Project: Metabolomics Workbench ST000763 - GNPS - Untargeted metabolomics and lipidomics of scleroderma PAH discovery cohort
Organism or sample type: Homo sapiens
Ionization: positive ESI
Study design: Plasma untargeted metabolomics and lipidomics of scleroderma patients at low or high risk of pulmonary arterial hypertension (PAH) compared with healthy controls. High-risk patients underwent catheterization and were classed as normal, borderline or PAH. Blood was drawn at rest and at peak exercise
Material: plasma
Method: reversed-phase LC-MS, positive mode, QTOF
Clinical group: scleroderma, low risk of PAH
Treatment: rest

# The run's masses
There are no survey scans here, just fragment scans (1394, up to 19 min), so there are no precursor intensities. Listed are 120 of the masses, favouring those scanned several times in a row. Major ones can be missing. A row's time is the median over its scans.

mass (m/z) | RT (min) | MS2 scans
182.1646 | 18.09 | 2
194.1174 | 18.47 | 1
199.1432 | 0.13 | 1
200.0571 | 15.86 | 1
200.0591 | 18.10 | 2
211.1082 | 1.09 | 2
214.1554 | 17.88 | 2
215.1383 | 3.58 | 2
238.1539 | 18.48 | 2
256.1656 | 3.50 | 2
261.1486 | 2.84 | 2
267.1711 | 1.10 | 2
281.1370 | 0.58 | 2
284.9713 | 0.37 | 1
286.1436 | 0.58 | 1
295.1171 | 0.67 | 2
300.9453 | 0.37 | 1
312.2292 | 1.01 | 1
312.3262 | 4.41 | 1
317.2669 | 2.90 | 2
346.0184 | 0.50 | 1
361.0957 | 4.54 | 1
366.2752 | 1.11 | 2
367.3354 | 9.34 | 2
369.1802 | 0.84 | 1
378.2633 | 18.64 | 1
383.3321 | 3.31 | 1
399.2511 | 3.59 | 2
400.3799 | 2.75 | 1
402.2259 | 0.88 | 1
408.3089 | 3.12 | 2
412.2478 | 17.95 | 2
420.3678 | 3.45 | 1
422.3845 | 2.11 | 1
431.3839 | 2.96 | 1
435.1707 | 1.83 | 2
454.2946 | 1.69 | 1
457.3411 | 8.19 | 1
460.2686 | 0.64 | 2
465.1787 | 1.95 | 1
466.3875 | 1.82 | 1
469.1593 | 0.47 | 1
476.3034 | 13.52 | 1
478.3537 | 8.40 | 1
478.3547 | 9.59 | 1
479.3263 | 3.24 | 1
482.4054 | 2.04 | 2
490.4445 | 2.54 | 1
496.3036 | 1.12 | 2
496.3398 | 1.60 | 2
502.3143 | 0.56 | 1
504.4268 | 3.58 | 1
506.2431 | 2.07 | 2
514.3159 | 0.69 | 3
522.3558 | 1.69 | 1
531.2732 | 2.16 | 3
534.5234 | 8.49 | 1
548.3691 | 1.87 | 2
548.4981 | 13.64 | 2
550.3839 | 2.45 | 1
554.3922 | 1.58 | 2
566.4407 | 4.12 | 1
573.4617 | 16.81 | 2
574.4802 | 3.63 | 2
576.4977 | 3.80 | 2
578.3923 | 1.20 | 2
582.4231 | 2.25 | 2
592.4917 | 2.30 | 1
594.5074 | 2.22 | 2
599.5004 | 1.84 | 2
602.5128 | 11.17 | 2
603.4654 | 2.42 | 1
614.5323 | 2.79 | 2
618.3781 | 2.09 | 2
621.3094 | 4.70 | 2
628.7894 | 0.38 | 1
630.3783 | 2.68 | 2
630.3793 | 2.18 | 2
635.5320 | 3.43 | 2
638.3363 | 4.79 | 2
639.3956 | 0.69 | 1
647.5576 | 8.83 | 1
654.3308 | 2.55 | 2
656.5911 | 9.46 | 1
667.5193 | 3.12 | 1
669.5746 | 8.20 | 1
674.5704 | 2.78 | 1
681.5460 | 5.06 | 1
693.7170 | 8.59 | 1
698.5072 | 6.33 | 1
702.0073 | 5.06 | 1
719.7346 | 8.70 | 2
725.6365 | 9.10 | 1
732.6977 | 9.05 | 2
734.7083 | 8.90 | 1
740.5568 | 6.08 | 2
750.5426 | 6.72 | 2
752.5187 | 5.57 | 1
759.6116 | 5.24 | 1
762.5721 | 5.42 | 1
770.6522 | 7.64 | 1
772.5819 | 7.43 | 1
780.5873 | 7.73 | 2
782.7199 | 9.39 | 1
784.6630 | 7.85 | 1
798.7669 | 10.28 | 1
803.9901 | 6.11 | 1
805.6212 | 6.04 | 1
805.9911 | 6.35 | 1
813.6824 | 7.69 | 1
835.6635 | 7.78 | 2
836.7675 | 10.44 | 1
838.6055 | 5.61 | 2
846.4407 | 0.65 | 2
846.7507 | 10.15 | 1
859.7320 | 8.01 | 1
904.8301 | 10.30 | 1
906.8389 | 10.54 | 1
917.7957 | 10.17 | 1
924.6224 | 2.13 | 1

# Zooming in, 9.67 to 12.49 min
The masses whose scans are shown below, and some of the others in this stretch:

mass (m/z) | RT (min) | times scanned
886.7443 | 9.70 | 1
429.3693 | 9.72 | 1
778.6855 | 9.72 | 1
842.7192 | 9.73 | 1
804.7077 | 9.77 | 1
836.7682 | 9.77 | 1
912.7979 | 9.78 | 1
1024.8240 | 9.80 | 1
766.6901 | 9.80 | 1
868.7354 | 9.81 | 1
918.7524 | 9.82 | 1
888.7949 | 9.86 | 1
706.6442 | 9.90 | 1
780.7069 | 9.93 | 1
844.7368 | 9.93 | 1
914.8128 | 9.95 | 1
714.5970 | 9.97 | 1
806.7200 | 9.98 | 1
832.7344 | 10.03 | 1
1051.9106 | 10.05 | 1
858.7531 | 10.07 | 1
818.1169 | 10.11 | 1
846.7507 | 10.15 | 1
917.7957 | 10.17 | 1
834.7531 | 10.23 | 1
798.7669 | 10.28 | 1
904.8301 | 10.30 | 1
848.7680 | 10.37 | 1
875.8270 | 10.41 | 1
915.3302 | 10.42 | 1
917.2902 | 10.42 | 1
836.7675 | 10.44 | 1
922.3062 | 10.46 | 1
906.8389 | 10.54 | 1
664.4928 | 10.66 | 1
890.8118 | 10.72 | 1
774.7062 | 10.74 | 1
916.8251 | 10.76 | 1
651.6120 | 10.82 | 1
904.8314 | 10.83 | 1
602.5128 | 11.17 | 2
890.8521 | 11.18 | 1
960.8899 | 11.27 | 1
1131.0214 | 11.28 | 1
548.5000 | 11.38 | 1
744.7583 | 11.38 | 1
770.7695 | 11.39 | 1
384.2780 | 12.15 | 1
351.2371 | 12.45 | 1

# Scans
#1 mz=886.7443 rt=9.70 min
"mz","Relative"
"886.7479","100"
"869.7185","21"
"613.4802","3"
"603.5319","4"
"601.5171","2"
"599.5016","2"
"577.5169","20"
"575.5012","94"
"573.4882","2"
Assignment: Ion formula probably C55H100NO7+.
Peak formulas, by exact mass:
  575.5012 = C37H67O4+
  577.5169 = C37H69O4+
  603.5319 = C39H71O4+
  886.7479 = precursor

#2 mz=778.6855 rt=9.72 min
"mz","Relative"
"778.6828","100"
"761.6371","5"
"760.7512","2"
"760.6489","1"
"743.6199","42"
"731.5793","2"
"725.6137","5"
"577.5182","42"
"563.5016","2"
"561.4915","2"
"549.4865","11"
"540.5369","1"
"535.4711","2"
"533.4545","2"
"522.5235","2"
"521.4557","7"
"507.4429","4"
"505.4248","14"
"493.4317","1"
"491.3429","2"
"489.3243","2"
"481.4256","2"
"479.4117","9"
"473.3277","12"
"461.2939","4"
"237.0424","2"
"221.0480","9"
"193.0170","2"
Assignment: Precursor ion composition C48H92NO6+; no structure assigned.
Peak formulas, by exact mass:
  479.4117 = C30H55O4+
  505.4248 = C32H57O4+
  507.4429 = C32H59O4+
  521.4557 = C33H61O4+
  522.5235 = C34H68NO2+
  533.4545 = C34H61O4+
  535.4711 = C34H63O4+
  549.4865 = C35H65O4+
  563.5016 = C36H67O4+
  577.5182 = C37H69O4+

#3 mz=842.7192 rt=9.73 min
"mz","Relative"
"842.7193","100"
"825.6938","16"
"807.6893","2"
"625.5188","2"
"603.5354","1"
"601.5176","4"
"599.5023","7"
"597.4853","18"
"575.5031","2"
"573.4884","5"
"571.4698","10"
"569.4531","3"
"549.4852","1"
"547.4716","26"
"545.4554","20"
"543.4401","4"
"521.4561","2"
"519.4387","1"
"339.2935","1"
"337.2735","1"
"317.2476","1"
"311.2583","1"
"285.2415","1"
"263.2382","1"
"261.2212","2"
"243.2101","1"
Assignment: Level 3: TG 50:5 | C53H92O6 | [M+NH4]+. Sum composition; the individual chains are not resolved.
Peak formulas, by exact mass:
  261.2212 = C18H29O+
  337.2735 = C21H37O3+
  519.4387 = C33H59O4+
  521.4561 = C33H61O4+
  543.4401 = C35H59O4+
  545.4554 = C35H61O4+
  547.4716 = C35H63O4+
  549.4852 = C35H65O4+
  571.4698 = C37H63O4+
  573.4884 = C37H65O4+
  575.5031 = C37H67O4+
  597.4853 = C39H65O4+
  599.5023 = C39H67O4+
  601.5176 = C39H69O4+
  625.5188 = C41H69O4+
  807.6893 = C53H91O5+ loss of H2O + NH3
  825.6938 = C53H93O6+ loss of NH3
  842.7193 = precursor

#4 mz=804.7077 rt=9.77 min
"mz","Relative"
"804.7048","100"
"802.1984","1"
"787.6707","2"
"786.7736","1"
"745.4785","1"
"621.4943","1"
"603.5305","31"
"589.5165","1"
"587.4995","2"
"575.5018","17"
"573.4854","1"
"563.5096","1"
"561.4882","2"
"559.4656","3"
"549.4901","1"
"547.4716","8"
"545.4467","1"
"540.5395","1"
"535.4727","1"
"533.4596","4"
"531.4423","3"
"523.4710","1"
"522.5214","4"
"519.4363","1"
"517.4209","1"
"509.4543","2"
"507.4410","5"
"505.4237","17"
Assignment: [M+NH4]+ of TG 47:3, C50H90O6 (rule-based lipid annotation).
Peak formulas, by exact mass:
  505.4237 = C32H57O4+
  507.4410 = C32H59O4+
  509.4543 = C32H61O4+
  523.4710 = C33H63O4+
  531.4423 = C34H59O4+
  533.4596 = C34H61O4+
  535.4727 = C34H63O4+
  547.4716 = C35H63O4+
  561.4882 = C36H65O4+
  575.5018 = C37H67O4+
  804.7048 = precursor

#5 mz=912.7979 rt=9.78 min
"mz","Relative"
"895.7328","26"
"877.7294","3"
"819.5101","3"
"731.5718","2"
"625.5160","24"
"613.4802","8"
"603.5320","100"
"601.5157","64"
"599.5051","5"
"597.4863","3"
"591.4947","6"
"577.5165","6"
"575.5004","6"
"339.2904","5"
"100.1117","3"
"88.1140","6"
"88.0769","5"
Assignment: Lipid: TG 55:5 (C58H102O6, [M+NH4]+).
Peak formulas, by exact mass:
  339.2904 = C21H39O3+
  577.5165 = C37H69O4+
  599.5051 = C39H67O4+
  603.5320 = C39H71O4+
  613.4802 = C39H65O5+
  625.5160 = C41H69O4+

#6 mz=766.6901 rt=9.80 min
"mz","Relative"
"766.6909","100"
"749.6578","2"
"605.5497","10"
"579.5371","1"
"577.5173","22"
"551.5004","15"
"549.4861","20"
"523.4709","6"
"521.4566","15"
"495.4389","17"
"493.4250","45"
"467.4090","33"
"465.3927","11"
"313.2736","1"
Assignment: Lipid: TG 44:1 (C47H88O6, [M+NH4]+). Sum composition; the individual chains are not resolved.
Peak formulas, by exact mass:
  465.3927 = C29H53O4+
  467.4090 = C29H55O4+
  493.4250 = C31H57O4+
  495.4389 = C31H59O4+
  521.4566 = C33H61O4+
  523.4709 = C33H63O4+
  549.4861 = C35H65O4+
  577.5173 = C37H69O4+
  605.5497 = C39H73O4+
  766.6909 = precursor

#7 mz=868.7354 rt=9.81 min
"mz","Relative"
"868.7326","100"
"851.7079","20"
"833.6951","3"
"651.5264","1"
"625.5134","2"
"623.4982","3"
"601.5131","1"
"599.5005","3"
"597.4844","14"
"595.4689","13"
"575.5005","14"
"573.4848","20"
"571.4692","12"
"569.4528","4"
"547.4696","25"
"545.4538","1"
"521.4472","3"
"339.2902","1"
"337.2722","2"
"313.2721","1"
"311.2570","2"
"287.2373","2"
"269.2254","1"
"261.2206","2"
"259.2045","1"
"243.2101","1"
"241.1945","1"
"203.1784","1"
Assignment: [M+NH4]+ of TG 52:6, C55H94O6 (rule-based lipid annotation).
Peak formulas, by exact mass:
  259.2045 = C18H27O+
  261.2206 = C18H29O+
  269.2254 = C20H29+
  287.2373 = C20H31O+
  311.2570 = C19H35O3+
  337.2722 = C21H37O3+
  521.4472 = C32H59NO4+•
  547.4696 = C35H63O4+
  599.5005 = C39H67O4+
  868.7326 = precursor

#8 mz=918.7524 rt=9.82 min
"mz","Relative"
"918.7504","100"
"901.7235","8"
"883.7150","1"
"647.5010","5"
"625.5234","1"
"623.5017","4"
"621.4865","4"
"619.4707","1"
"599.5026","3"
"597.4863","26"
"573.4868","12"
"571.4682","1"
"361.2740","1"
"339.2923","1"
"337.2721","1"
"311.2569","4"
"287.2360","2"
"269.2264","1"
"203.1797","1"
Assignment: Level 3: TG 56:9 | C59H96O6 | [M+NH4]+.
Peak formulas, by exact mass:
  203.1797 = C15H23+
  269.2264 = C20H29+
  287.2360 = C20H31O+
  311.2569 = C19H35O3+
  573.4868 = C37H65O4+
  597.4863 = C39H65O4+
  599.5026 = C39H67O4+
  621.4865 = C41H65O4+
  623.5017 = C41H67O4+
  647.5010 = C43H67O4+
  918.7504 = precursor

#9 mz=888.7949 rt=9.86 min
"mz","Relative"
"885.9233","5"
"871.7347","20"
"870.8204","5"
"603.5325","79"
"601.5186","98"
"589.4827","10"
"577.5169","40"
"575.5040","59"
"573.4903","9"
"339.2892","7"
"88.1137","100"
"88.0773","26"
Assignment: The ion is C56H106NO6+.
Peak formulas, by exact mass:
  339.2892 = C21H39O3+
  573.4903 = C37H65O4+
  575.5040 = C37H67O4+
  577.5169 = C37H69O4+
  589.4827 = C37H65O5+
  601.5186 = C39H69O4+
  603.5325 = C39H71O4+

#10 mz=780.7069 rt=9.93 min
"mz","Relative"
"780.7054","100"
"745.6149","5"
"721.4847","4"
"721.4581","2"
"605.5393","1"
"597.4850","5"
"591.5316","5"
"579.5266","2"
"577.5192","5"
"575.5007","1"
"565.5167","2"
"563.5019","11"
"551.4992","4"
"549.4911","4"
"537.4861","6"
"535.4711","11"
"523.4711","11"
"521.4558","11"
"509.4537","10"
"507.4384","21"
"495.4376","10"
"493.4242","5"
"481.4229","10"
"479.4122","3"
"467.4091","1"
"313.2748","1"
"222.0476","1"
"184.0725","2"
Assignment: Lipid: TG 45:1 (C48H90O6, [M+NH4]+).
Peak formulas, by exact mass:
  313.2748 = C19H37O3+
  467.4091 = C29H55O4+
  479.4122 = C30H55O4+
  481.4229 = C30H57O4+
  493.4242 = C31H57O4+
  507.4384 = C32H59O4+
  521.4558 = C33H61O4+
  523.4711 = C33H63O4+
  535.4711 = C34H63O4+
  537.4861 = C34H65O4+
  549.4911 = C35H65O4+
  563.5019 = C36H67O4+
  565.5167 = C36H69O4+
  577.5192 = C37H69O4+
  780.7054 = precursor

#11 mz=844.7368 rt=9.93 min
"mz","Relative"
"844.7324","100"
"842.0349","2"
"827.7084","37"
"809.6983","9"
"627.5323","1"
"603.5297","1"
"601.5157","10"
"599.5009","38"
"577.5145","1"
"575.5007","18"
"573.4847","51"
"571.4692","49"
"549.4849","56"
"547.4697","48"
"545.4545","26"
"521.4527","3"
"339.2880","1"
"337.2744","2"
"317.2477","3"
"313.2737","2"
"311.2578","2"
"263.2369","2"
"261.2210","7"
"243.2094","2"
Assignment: Level 3: TG 50:4 | C53H94O6 | [M+NH4]+.
Peak formulas, by exact mass:
  261.2210 = C18H29O+
  317.2477 = C21H33O2+
  545.4545 = C35H61O4+
  547.4697 = C35H63O4+
  575.5007 = C37H67O4+
  599.5009 = C39H67O4+
  809.6983 = C53H93O5+ loss of H2O + NH3
  827.7084 = C53H95O6+ loss of NH3
  844.7324 = precursor

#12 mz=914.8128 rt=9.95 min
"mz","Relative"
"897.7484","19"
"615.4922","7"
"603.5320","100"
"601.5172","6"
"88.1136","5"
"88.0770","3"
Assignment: Ion C58H108NO6+, likely [M+NH4]+ of C58H104O6; structure open. Class: Glycerolipids.
Peak formulas, by exact mass:
  601.5172 = C39H69O4+
  603.5320 = C39H71O4+

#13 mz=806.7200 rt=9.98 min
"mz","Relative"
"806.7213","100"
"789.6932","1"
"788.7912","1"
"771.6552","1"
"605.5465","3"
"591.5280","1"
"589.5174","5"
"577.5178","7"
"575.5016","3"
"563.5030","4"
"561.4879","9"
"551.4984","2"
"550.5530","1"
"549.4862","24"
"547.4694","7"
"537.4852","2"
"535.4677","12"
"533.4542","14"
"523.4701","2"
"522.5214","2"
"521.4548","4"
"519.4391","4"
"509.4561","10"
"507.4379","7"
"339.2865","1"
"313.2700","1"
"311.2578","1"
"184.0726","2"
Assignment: Level 3: TG 47:2 | C50H92O6 | [M+NH4]+.
Peak formulas, by exact mass:
  509.4561 = C32H61O4+
  519.4391 = C33H59O4+
  521.4548 = C33H61O4+
  523.4701 = C33H63O4+
  533.4542 = C34H61O4+
  537.4852 = C34H65O4+
  549.4862 = C35H65O4+
  561.4879 = C36H65O4+
  563.5030 = C36H67O4+
  575.5016 = C37H67O4+
  577.5178 = C37H69O4+
  589.5174 = C38H69O4+
  789.6932 = C50H93O6+ loss of NH3
  806.7213 = precursor

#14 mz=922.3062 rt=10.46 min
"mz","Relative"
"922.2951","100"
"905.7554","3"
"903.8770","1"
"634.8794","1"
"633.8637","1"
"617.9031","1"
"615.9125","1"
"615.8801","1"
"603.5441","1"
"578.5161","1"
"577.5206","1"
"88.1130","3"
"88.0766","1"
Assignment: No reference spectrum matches. Formula: undetermined. By mass alone: 88.1130 C5H14N+, 88.0766 C4H10NO+.

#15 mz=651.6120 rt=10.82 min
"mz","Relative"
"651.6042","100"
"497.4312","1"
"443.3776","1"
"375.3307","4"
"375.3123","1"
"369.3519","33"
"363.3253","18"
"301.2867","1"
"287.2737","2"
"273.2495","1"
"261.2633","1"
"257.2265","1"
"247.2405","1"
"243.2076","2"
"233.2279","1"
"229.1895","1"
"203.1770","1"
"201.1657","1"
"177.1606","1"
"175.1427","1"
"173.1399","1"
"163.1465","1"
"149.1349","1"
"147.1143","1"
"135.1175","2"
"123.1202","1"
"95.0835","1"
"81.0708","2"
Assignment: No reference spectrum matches. Formula: undetermined. By mass alone: 135.1175 C10H15+, 81.0708 C6H9+.

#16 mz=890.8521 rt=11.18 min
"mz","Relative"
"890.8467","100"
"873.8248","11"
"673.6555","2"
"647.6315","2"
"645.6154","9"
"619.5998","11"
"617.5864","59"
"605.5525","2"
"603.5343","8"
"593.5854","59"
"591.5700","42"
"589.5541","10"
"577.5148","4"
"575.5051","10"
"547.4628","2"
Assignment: [M+NH4]+ of C57H108O5. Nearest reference: TG O-54:2; the fit is partial.
Peak formulas, by exact mass:
  591.5700 = C39H75O3+
  617.5864 = C41H77O3+
  890.8467 = precursor

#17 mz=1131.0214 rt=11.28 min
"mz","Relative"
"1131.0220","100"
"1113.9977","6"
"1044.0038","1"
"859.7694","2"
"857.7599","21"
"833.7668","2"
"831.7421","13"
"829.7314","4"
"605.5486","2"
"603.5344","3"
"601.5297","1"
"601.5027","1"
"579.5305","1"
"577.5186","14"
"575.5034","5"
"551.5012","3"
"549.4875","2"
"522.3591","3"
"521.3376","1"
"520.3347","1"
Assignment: Ion C71H136NO8+, likely [M+NH4]+ of C71H132O8; structure open.
Peak formulas, by exact mass:
  829.7314 = C53H97O6+
  831.7421 = C53H99O6+
  857.7599 = C55H101O6+
  1113.9977 = C71H133O8+ loss of NH3
  1131.0220 = precursor

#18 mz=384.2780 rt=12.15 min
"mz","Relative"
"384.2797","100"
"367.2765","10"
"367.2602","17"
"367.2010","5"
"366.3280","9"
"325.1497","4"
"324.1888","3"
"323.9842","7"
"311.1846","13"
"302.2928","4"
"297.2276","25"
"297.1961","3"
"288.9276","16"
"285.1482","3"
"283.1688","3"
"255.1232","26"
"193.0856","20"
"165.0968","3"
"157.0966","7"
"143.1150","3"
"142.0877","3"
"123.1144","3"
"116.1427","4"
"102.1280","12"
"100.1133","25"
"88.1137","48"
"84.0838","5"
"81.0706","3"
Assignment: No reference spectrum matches. Formula: undetermined. By mass alone: 116.1427 C7H18N+, 102.1280 C6H16N+, 81.0706 C6H9+.

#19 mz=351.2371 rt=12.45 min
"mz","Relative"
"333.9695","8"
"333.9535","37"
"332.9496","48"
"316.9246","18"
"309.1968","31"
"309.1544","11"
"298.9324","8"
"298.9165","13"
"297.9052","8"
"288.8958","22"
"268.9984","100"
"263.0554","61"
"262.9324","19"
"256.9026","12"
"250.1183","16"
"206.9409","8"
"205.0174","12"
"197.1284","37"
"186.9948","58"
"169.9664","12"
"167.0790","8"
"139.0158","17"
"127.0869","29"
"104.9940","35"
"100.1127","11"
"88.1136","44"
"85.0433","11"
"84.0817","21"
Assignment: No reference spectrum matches. Formula: undetermined. By mass alone: 100.1127 C6H14N+, 84.0817 C5H10N+. Often a marker: 84.0817 (lysine or pipecolate immonium); isomers are possible.

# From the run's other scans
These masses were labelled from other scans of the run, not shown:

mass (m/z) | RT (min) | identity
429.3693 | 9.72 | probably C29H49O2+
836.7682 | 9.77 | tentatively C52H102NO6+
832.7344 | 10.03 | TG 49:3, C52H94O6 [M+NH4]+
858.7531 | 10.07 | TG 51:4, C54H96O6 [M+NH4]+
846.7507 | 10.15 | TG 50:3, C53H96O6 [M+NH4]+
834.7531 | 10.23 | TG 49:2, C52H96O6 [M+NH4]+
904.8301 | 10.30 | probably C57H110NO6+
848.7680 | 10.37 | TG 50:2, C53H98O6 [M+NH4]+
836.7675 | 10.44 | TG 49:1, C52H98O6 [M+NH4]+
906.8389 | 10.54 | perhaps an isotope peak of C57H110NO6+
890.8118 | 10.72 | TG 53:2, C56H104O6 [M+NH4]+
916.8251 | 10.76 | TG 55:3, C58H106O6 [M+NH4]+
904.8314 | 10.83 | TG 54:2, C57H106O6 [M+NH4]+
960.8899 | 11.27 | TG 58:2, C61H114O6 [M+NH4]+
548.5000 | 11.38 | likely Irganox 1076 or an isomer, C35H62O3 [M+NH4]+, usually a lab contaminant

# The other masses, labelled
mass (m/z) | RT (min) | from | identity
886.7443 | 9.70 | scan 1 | tentatively C55H100NO7+
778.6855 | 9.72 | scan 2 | C48H92NO6+
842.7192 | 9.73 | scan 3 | TG 50:5, C53H92O6 [M+NH4]+
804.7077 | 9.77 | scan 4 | TG 47:3, C50H90O6 [M+NH4]+
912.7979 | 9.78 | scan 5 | TG 55:5, C58H102O6 [M+NH4]+
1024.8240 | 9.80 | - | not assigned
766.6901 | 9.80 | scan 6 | TG 44:1, C47H88O6 [M+NH4]+
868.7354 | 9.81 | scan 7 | TG 52:6, C55H94O6 [M+NH4]+
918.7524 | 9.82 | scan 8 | TG 56:9, C59H96O6 [M+NH4]+
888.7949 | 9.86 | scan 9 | C56H106NO6+
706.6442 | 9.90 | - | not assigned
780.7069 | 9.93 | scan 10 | TG 45:1, C48H90O6 [M+NH4]+
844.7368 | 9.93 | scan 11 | TG 50:4, C53H94O6 [M+NH4]+
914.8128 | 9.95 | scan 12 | probably C58H104O6 [M+NH4]+
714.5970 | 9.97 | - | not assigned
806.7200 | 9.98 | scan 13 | TG 47:2, C50H92O6 [M+NH4]+
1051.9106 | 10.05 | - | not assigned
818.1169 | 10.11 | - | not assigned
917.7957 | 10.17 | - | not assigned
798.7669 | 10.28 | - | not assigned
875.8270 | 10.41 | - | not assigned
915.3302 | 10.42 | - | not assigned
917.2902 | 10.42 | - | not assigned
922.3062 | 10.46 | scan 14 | not assigned
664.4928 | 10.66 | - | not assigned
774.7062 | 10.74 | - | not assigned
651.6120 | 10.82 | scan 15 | not assigned
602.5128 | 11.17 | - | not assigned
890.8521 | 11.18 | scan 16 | tentatively TG O-54:2 or an isomer, C57H108O5 [M+NH4]+
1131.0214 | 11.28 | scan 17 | probably C71H132O8 [M+NH4]+
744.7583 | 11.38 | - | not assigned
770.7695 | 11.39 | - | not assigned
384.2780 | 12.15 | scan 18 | not assigned
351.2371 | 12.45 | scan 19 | not assigned